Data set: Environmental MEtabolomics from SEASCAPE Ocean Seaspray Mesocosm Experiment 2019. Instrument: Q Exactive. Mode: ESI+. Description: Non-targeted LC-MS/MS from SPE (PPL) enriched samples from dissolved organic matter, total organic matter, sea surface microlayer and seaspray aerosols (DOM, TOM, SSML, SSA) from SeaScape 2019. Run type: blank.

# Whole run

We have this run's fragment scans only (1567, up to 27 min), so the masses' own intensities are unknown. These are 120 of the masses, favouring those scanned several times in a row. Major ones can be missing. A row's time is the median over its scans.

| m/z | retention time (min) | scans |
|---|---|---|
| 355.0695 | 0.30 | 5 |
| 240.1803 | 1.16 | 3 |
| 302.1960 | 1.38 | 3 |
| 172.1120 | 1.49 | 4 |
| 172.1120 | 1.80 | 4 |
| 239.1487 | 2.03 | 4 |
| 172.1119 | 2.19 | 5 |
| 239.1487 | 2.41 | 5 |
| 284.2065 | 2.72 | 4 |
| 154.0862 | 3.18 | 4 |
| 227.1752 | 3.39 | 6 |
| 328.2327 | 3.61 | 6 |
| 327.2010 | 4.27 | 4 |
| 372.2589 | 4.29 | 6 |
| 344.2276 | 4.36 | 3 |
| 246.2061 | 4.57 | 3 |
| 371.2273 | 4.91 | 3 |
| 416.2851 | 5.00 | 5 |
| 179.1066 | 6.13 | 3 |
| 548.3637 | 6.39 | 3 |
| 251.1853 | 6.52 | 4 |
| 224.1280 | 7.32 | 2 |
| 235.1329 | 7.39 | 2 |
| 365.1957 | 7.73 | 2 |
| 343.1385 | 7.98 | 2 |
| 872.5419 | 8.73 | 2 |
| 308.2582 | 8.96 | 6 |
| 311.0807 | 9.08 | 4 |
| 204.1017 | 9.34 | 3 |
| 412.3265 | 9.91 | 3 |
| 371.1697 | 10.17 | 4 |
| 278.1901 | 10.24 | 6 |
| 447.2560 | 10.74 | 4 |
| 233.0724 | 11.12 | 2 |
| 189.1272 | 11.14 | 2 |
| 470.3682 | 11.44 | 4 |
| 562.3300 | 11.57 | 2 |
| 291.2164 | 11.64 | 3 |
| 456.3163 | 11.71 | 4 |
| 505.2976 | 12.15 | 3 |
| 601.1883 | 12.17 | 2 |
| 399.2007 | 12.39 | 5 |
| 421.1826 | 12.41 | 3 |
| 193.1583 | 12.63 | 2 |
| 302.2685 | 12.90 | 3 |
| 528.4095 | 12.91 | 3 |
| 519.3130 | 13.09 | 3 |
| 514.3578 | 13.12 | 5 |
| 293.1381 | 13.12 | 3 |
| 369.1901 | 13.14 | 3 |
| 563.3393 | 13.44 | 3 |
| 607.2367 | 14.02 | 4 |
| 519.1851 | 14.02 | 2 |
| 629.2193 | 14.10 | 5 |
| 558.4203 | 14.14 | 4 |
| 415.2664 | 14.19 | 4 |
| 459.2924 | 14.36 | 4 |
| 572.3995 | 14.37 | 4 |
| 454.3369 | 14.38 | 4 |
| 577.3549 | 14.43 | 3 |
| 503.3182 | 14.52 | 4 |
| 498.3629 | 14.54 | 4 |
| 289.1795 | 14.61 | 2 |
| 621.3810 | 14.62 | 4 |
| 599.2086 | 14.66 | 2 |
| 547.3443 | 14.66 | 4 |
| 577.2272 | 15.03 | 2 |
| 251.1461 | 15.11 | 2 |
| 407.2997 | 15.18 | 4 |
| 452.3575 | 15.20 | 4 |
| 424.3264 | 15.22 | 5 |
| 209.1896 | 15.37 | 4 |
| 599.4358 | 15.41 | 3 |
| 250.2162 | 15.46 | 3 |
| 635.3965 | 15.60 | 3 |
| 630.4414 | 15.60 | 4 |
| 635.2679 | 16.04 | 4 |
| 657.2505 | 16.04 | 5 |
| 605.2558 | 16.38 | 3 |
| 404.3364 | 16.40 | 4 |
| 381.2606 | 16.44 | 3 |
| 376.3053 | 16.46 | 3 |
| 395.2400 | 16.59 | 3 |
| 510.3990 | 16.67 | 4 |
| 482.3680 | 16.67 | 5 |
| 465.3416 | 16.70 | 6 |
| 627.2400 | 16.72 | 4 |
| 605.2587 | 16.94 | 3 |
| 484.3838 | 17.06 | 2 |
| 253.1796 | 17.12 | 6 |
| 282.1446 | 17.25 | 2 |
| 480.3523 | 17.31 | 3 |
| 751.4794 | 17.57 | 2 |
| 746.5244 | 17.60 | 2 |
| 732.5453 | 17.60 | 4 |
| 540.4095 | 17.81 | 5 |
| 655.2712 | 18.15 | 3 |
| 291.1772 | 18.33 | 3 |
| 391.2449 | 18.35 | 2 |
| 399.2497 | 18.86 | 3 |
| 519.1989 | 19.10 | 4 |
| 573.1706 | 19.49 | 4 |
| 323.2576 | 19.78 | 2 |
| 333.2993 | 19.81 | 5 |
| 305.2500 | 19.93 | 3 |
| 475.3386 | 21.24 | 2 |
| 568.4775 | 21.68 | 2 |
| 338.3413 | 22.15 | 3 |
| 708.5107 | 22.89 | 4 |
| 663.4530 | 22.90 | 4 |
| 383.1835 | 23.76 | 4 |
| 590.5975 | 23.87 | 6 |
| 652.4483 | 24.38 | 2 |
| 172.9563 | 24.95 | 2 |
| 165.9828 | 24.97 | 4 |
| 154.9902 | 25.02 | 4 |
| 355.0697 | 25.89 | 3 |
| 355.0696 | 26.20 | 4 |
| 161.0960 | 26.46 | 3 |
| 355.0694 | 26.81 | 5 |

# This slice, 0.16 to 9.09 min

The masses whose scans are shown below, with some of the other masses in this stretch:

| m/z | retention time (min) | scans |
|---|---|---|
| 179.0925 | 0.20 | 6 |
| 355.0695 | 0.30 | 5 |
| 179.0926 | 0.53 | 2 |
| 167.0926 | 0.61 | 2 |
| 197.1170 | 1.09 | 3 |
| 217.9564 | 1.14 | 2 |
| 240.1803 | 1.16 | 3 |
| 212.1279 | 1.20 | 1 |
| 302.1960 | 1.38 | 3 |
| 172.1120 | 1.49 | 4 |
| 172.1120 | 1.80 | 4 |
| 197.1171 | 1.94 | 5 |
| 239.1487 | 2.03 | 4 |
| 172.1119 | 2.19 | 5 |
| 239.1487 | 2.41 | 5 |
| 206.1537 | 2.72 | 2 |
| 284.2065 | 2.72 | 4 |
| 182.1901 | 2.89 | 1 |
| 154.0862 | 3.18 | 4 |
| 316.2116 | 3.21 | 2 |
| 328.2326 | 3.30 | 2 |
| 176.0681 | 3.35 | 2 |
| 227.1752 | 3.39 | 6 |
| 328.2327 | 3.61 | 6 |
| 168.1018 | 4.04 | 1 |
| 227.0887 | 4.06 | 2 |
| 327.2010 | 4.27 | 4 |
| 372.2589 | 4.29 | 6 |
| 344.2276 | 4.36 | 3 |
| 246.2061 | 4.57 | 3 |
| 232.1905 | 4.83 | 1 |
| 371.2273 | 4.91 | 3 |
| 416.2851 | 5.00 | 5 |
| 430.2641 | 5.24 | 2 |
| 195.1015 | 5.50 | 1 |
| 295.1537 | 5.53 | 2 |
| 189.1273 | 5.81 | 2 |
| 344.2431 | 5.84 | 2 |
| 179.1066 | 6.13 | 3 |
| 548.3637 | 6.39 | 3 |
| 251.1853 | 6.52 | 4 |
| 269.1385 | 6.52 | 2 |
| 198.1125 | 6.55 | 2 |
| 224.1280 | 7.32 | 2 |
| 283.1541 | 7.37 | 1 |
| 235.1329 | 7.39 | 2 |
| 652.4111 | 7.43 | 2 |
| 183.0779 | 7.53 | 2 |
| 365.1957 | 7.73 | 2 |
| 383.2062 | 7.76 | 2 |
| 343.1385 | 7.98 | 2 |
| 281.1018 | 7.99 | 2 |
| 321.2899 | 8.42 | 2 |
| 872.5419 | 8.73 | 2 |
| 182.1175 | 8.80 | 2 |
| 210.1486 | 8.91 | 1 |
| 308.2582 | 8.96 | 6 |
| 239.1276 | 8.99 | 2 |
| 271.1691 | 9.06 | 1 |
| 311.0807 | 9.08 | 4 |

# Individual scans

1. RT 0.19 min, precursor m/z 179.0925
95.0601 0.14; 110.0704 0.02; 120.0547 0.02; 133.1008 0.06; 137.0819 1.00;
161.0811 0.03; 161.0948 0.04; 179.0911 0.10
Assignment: Ion C8H11N4O+, likely [M+H]+ of C8H10N4O; structure open. (p = 0.91).
Peak assignments: 179.0911 C8H11N4O+ precursor; 137.0819 C6H9N4+; 95.0601 C5H7N2+

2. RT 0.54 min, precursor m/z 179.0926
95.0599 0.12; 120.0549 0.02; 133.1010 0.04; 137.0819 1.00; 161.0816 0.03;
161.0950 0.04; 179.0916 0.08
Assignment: Composition C8H11N4O+; not identified further. (p = 1.00).
Peak assignments: 179.0916 C8H11N4O+ precursor; 137.0819 C6H9N4+; 95.0599 C5H7N2+

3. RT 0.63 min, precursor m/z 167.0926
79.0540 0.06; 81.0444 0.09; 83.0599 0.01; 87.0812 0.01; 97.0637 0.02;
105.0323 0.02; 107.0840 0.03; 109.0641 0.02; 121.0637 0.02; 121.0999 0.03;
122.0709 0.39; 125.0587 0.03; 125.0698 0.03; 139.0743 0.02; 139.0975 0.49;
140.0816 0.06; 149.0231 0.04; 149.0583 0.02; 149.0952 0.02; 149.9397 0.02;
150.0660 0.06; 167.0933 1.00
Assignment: Composition C7H11N4O+; not identified further. (p = 0.99). Class: Diazines.
Peak assignments: 167.0933 C7H11N4O+ precursor; 150.0660 C7H8N3O+; 140.0816 C6H10N3O+; 139.0975 C6H11N4+; 125.0698 C6H9N2O+; 122.0709 C6H8N3+; 81.0444 C4H5N2+

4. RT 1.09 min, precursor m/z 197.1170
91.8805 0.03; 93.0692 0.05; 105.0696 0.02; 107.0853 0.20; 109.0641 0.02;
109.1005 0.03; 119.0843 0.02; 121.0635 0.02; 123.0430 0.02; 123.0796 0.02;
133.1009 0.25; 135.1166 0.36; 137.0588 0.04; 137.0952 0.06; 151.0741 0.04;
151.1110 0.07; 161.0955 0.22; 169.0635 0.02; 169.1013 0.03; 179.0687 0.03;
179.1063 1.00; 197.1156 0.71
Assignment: [M+H]+, C11H16O3, CC1(C)CC(O)CC2(C)OC(=O)C=C12, Loliolide [level 2] A positional isomer or stereoisomer could give the same spectrum.
Peak assignments: 197.1156 C11H17O3+ precursor; 179.1063 C11H15O2+; 161.0955 C11H13O+; 151.1110 C10H15O+; 151.0741 C9H11O2+; 137.0952 C9H13O+; 137.0588 C8H9O2+; 135.1166 C10H15+; 133.1009 C10H13+; 123.0796 C8H11O+; 123.0430 C7H7O2+; 119.0843 C9H11+; 109.1005 C8H13+; 109.0641 C7H9O+; 107.0853 C8H11+; 105.0696 C8H9+; 93.0692 C7H9+

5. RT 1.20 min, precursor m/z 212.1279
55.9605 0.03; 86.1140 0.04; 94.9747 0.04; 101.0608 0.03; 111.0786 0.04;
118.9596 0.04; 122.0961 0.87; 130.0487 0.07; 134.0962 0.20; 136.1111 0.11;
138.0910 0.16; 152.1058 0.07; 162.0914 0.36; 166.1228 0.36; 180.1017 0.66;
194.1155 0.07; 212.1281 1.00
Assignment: Ion C11H18NO3+, likely [M+H]+ of C11H17NO3; structure open. (p = 0.96).
Peak assignments: 212.1281 C11H18NO3+ precursor; 180.1017 C10H14NO2+; 166.1228 C10H16NO+; 162.0914 C10H12NO+; 152.1058 C9H14NO+; 138.0910 C8H12NO+; 136.1111 C9H14N+; 134.0962 C9H12N+; 130.0487 C5H8NO3+; 122.0961 C8H12N+

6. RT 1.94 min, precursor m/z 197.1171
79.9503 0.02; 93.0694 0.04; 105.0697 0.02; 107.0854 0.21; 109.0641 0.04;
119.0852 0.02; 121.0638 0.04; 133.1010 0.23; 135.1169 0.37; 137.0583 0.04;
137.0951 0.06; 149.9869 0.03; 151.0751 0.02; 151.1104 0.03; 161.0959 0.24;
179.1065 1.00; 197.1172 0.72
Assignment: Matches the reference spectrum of Loliolide. Formula C11H16O3, ion [M+H]+, structure C12(C)CC(O)CC(C)(C)C1=CC(=O)O2.
Peak assignments: 197.1172 C11H17O3+ precursor; 179.1065 C11H15O2+; 161.0959 C11H13O+; 151.0751 C9H11O2+; 137.0951 C9H13O+; 135.1169 C10H15+; 133.1010 C10H13+; 121.0638 C8H9O+; 119.0852 C9H11+; 109.0641 C7H9O+; 107.0854 C8H11+; 105.0697 C8H9+; 93.0694 C7H9+

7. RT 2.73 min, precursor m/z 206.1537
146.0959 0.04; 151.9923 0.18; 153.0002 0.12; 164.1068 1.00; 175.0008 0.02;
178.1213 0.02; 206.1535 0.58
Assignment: Composition C13H20NO+; not identified further. (p = 0.97).
Peak assignments: 206.1535 C13H20NO+ precursor; 164.1068 C10H14NO+

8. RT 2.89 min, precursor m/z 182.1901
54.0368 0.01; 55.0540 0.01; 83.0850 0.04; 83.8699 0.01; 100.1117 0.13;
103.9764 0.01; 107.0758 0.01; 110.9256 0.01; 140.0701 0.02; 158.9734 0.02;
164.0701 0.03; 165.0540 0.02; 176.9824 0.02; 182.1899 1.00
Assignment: Composition C12H24N+; not identified further. (p = 1.00).
Peak assignments: 182.1899 C12H24N+ precursor; 100.1117 C6H14N+; 83.0850 C6H11+; 55.0540 C4H7+

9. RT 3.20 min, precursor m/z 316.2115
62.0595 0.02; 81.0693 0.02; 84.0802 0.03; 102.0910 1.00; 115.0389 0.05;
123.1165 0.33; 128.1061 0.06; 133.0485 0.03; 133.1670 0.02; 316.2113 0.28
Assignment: Ion C16H30NO5+, likely [M+H]+ of C16H29NO5; structure open. (p = 0.90).
Structure candidates for C16H29NO5 [M+H]+, most likely first: 11% COC(=O)CCC(=O)OCCN1C(C)(C)CC(O)CC1(C)C; 3% CC1(C)CC(OC(=O)CCCC(=O)O)CC(C)(C)N1CCO (in silico); 3% COC(=O)CCC(=O)OC1CC(C)(C)N(CCO)C(C)(C)C1 (in silico); 83% other
Peak assignments: 316.2113 C16H30NO5+ precursor; 128.1061 C7H14NO+; 123.1165 C9H15+; 115.0389 C5H7O3+; 102.0910 C5H12NO+

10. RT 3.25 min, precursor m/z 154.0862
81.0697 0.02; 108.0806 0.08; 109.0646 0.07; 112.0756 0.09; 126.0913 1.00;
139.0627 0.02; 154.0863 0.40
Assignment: Composition C8H12NO2+; not identified further. (p = 1.00).
Peak assignments: 154.0863 C8H12NO2+ precursor; 126.0913 C7H12NO+; 112.0756 C6H10NO+; 109.0646 C7H9O+; 108.0806 C7H10N+

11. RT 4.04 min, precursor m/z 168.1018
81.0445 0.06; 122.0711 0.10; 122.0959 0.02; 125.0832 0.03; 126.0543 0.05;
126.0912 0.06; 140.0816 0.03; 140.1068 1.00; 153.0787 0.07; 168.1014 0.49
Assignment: Composition C9H14NO2+; not identified further. (p = 0.99).
Peak assignments: 168.1014 C9H14NO2+ precursor; 140.1068 C8H14NO+; 126.0912 C7H12NO+; 126.0543 C6H8NO2+

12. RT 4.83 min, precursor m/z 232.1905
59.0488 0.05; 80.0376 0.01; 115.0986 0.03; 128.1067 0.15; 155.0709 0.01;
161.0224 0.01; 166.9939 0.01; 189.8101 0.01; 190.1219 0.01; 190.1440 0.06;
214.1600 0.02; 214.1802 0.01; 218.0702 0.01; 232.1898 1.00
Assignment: Ion C12H26NO3+, likely [M+H]+ of C12H25NO3; structure open. (p = 0.93).
Peak assignments: 232.1898 C12H26NO3+ precursor; 214.1802 C12H24NO2+; 190.1440 C9H20NO3+; 128.1067 C7H14NO+; 59.0488 C3H7O+

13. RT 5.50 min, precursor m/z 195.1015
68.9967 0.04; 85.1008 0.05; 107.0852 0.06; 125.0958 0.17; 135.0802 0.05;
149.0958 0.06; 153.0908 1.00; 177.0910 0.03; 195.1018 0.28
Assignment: Composition C11H15O3+; not identified further. (p = 1.00).
Peak assignments: 195.1018 C11H15O3+ precursor; 153.0908 C9H13O2+; 149.0958 C10H13O+; 135.0802 C9H11O+; 125.0958 C8H13O+; 107.0852 C8H11+; 68.9967 C3HO2+

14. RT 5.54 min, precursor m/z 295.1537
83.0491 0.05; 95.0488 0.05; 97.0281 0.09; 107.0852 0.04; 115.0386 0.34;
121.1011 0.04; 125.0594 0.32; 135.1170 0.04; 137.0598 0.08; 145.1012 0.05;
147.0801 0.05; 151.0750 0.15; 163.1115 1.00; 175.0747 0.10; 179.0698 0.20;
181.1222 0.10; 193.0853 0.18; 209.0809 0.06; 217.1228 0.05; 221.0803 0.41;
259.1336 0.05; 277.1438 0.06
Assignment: Ion C16H23O5+, likely [M+H]+ of C16H22O5; structure open. (p = 0.92).
Peak assignments: 277.1438 C16H21O4+; 221.0803 C12H13O4+; 217.1228 C14H17O2+; 209.0809 C11H13O4+; 193.0853 C11H13O3+; 181.1222 C11H17O2+; 179.0698 C10H11O3+; 175.0747 C11H11O2+; 163.1115 C11H15O+; 151.0750 C9H11O2+; 147.0801 C10H11O+; 145.1012 C11H13+; 137.0598 C8H9O2+; 135.1170 C10H15+; 125.0594 C7H9O2+; 121.1011 C9H13+; 115.0386 C5H7O3+; 107.0852 C8H11+; 97.0281 C5H5O2+; 95.0488 C6H7O+; 83.0491 C5H7O+

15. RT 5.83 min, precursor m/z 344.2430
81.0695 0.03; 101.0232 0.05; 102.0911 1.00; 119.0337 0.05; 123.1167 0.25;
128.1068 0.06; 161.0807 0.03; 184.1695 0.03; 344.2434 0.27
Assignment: Ion C18H34NO5+, likely [M+H]+ of C18H33NO5; structure open. (p = 0.98). Class: Fatty Acyls.
Structure candidates for C18H33NO5 [M+H]+, most likely first: 7% CCCOC(=O)CCC(=O)OC1CC(C)(C)N(CCO)C(C)(C)C1 (in silico); 4% CC(C)OC(=O)CCC(=O)OC1CC(C)(C)N(CCO)C(C)(C)C1 (in silico); 89% other
Peak assignments: 344.2434 C18H34NO5+ precursor; 128.1068 C7H14NO+; 123.1167 C9H15+; 119.0337 C4H7O4+; 102.0911 C5H12NO+; 101.0232 C4H5O3+

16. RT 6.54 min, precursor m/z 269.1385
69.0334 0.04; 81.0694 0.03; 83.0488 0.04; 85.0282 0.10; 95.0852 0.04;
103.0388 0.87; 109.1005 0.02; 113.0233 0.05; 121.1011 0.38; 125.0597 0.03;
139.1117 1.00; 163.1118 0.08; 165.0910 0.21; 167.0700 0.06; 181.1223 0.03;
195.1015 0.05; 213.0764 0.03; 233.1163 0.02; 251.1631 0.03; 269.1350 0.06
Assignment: Tentative composition C14H21O5+. (p = 0.79).
Peak assignments: 269.1350 C14H21O5+ precursor; 195.1015 C11H15O3+; 167.0700 C9H11O3+; 165.0910 C10H13O2+; 163.1118 C11H15O+; 139.1117 C9H15O+; 121.1011 C9H13+; 113.0233 C5H5O3+; 103.0388 C4H7O3+; 95.0852 C7H11+; 85.0282 C4H5O2+; 83.0488 C5H7O+

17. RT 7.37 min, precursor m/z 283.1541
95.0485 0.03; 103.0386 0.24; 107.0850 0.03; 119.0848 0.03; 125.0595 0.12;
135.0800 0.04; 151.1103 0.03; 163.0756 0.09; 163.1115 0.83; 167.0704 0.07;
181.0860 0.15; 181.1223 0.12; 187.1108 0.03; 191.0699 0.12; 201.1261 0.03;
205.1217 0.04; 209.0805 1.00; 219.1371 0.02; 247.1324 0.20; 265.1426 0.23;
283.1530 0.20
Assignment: Ion C15H23O5+, likely [M+H]+ of C15H22O5; structure open. (p = 0.93).
Structure candidates for C15H22O5 [M+H]+, most likely first: 25% artemisinin, CC1CCC2C(C)C(=O)OC3OC4(C)CCC1C32OO4; 9% CC1CCC2C(C)C(=O)OC23C2OOC(C)(CCC13)O2; 6% CC1CCC23OOC(C)(O2)C2OC3(C1)C(C)C(=O)C2C; 6% Pleurospiroketal E, CC1=C2CCC(C)(O)C(O)C2OC12OC(C)(C)CC2=O; 54% other
Peak assignments: 283.1530 C15H23O5+ precursor; 265.1426 C15H21O4+; 247.1324 C15H19O3+; 209.0805 C11H13O4+; 181.1223 C11H17O2+; 181.0860 C10H13O3+; 167.0704 C9H11O3+; 163.1115 C11H15O+; 163.0756 C10H11O2+; 135.0800 C9H11O+; 125.0595 C7H9O2+; 103.0386 C4H7O3+

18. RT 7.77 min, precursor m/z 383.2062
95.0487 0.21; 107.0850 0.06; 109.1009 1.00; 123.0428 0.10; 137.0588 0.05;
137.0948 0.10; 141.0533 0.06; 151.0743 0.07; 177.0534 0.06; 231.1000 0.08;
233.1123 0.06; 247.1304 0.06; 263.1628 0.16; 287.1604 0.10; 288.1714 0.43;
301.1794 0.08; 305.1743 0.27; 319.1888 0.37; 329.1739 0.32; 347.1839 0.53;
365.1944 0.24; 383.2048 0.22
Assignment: Ion C20H31O7+, likely [M+H]+ of C20H30O7; structure open. (p = 0.80).
Peak assignments: 383.2048 C20H31O7+ precursor; 365.1944 C20H29O6+; 347.1839 C20H27O5+; 329.1739 C20H25O4+; 319.1888 C19H27O4+; 305.1743 C18H25O4+; 301.1794 C19H25O3+; 288.1714 C18H24O3+•; 263.1628 C16H23O3+; 177.0534 C10H9O3+; 151.0743 C9H11O2+; 137.0588 C8H9O2+; 109.1009 C8H13+; 107.0850 C8H11+; 95.0487 C6H7O+

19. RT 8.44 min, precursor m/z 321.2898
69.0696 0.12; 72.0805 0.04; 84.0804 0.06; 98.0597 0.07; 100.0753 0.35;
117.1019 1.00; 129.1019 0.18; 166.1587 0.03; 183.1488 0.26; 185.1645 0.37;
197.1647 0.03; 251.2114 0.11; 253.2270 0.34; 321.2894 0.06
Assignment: Tentative composition C20H37N2O+. (p = 0.84).
Peak assignments: 321.2894 C20H37N2O+ precursor; 253.2270 C15H29N2O+; 251.2114 C15H27N2O+; 185.1645 C10H21N2O+; 183.1488 C10H19N2O+; 129.1019 C6H13N2O+; 117.1019 C5H13N2O+; 100.0753 C5H10NO+; 98.0597 C5H8NO+; 84.0804 C5H10N+; 69.0696 C5H9+

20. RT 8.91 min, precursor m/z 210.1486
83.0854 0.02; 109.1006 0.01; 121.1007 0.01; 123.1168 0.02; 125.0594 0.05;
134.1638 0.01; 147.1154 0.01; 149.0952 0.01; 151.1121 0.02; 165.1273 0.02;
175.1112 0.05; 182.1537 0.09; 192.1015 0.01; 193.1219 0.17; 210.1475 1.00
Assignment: Composition C12H20NO2+; not identified further. (p = 0.99).
Peak assignments: 210.1475 C12H20NO2+ precursor; 193.1219 C12H17O2+; 182.1537 C11H20NO+; 175.1112 C12H15O+; 165.1273 C11H17O+; 151.1121 C10H15O+; 149.0952 C10H13O+; 125.0594 C7H9O2+; 123.1168 C9H15+; 83.0854 C6H11+

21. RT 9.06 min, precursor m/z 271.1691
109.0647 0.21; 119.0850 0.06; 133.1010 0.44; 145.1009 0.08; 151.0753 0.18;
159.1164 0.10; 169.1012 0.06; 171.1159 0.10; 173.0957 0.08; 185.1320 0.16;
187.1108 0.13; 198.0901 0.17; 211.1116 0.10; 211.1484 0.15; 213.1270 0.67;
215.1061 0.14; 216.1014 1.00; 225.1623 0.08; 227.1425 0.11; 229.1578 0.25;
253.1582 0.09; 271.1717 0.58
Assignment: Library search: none. No confident formula. Mass differences fit C2H2O to 229.1578, C4H8 to 215.1061, C2H4O2 to 211.1484. By mass alone: 169.1012 C13H13+, 159.1164 C12H15+, 151.0753 C9H11O2+, 145.1009 C11H13+, 133.1010 C10H13+, 119.0850 C9H11+, 109.0647 C7H9O+.

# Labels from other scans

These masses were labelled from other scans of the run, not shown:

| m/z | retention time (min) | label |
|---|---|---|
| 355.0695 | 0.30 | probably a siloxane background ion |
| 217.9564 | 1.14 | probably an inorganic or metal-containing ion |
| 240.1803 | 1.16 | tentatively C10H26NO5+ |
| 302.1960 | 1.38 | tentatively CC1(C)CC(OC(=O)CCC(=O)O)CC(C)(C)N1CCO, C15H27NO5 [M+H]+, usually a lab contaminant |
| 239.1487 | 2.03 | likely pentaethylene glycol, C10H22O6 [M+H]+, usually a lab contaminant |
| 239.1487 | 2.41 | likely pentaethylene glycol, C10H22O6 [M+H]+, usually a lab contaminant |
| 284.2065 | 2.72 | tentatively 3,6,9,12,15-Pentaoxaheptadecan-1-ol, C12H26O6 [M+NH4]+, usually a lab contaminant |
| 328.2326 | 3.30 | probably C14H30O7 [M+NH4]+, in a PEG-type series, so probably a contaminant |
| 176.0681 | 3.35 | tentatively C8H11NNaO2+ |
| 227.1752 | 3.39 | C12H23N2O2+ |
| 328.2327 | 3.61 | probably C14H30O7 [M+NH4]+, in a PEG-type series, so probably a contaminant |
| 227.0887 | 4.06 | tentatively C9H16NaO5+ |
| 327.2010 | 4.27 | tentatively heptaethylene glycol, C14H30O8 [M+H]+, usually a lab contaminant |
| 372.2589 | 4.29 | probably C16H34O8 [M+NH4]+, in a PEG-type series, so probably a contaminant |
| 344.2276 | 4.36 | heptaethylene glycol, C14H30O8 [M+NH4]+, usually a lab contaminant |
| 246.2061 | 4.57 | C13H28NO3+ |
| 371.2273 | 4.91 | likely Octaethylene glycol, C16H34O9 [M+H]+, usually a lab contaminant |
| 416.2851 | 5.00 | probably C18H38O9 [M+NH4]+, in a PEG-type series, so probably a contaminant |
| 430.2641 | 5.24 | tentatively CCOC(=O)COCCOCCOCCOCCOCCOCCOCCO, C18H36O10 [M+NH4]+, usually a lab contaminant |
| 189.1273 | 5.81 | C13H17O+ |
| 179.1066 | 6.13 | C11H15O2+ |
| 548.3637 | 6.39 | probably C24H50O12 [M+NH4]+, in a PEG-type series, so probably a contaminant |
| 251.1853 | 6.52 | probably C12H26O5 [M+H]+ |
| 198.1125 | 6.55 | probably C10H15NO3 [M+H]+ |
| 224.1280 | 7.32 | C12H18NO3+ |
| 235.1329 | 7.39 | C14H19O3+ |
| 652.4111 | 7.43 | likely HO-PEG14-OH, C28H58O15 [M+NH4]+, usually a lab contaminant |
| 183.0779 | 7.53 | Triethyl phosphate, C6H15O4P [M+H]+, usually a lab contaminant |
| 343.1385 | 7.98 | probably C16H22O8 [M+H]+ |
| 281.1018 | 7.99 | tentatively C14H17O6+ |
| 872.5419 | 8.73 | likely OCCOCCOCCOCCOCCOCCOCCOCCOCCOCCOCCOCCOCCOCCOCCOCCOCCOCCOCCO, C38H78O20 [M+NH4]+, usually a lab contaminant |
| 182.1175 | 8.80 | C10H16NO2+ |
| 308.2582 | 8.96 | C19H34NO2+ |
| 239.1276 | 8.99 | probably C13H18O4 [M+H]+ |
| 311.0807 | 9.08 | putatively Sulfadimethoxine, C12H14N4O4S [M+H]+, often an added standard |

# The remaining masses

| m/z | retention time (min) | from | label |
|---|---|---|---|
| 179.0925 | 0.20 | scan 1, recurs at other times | probably C8H10N4O [M+H]+ (perhaps background, or a peak's tail) |
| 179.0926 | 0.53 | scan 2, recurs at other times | C8H11N4O+ (perhaps background, or a peak's tail) |
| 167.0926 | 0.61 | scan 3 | C7H11N4O+ |
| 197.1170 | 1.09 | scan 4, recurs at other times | putatively Loliolide, C11H16O3 [M+H]+ (perhaps background, or a peak's tail) |
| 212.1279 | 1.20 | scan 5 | probably C11H17NO3 [M+H]+ |
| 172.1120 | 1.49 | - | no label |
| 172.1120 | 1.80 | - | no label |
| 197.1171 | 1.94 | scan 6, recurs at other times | putatively Loliolide, C11H16O3 [M+H]+ (perhaps background, or a peak's tail) |
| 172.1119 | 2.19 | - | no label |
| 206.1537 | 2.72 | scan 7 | C13H20NO+ |
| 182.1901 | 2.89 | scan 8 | C12H24N+ |
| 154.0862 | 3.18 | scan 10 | C8H12NO2+ |
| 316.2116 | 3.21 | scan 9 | probably C16H29NO5 [M+H]+ |
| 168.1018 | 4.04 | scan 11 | C9H14NO2+ |
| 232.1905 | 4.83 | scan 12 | probably C12H25NO3 [M+H]+ |
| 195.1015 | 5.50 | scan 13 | C11H15O3+ |
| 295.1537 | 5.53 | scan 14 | probably C16H22O5 [M+H]+ |
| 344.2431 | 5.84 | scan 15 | probably C18H33NO5 [M+H]+ |
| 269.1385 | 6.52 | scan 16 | tentatively C14H21O5+ |
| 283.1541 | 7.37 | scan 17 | probably C15H22O5 [M+H]+ |
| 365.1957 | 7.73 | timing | probably [M+H-H2O]+ of the molecule that gives 383.2062 (C20H30O7) |
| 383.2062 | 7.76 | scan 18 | probably C20H30O7 [M+H]+ |
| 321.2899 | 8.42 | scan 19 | tentatively C20H37N2O+ |
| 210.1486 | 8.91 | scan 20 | C12H20NO2+ |
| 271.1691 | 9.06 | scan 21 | no label |

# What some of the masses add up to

- At 7.76 min, 2 masses probably come from one molecule, C20H30O7: 383.2062 [M+H]+ and 365.1957 [M+H-H2O]+.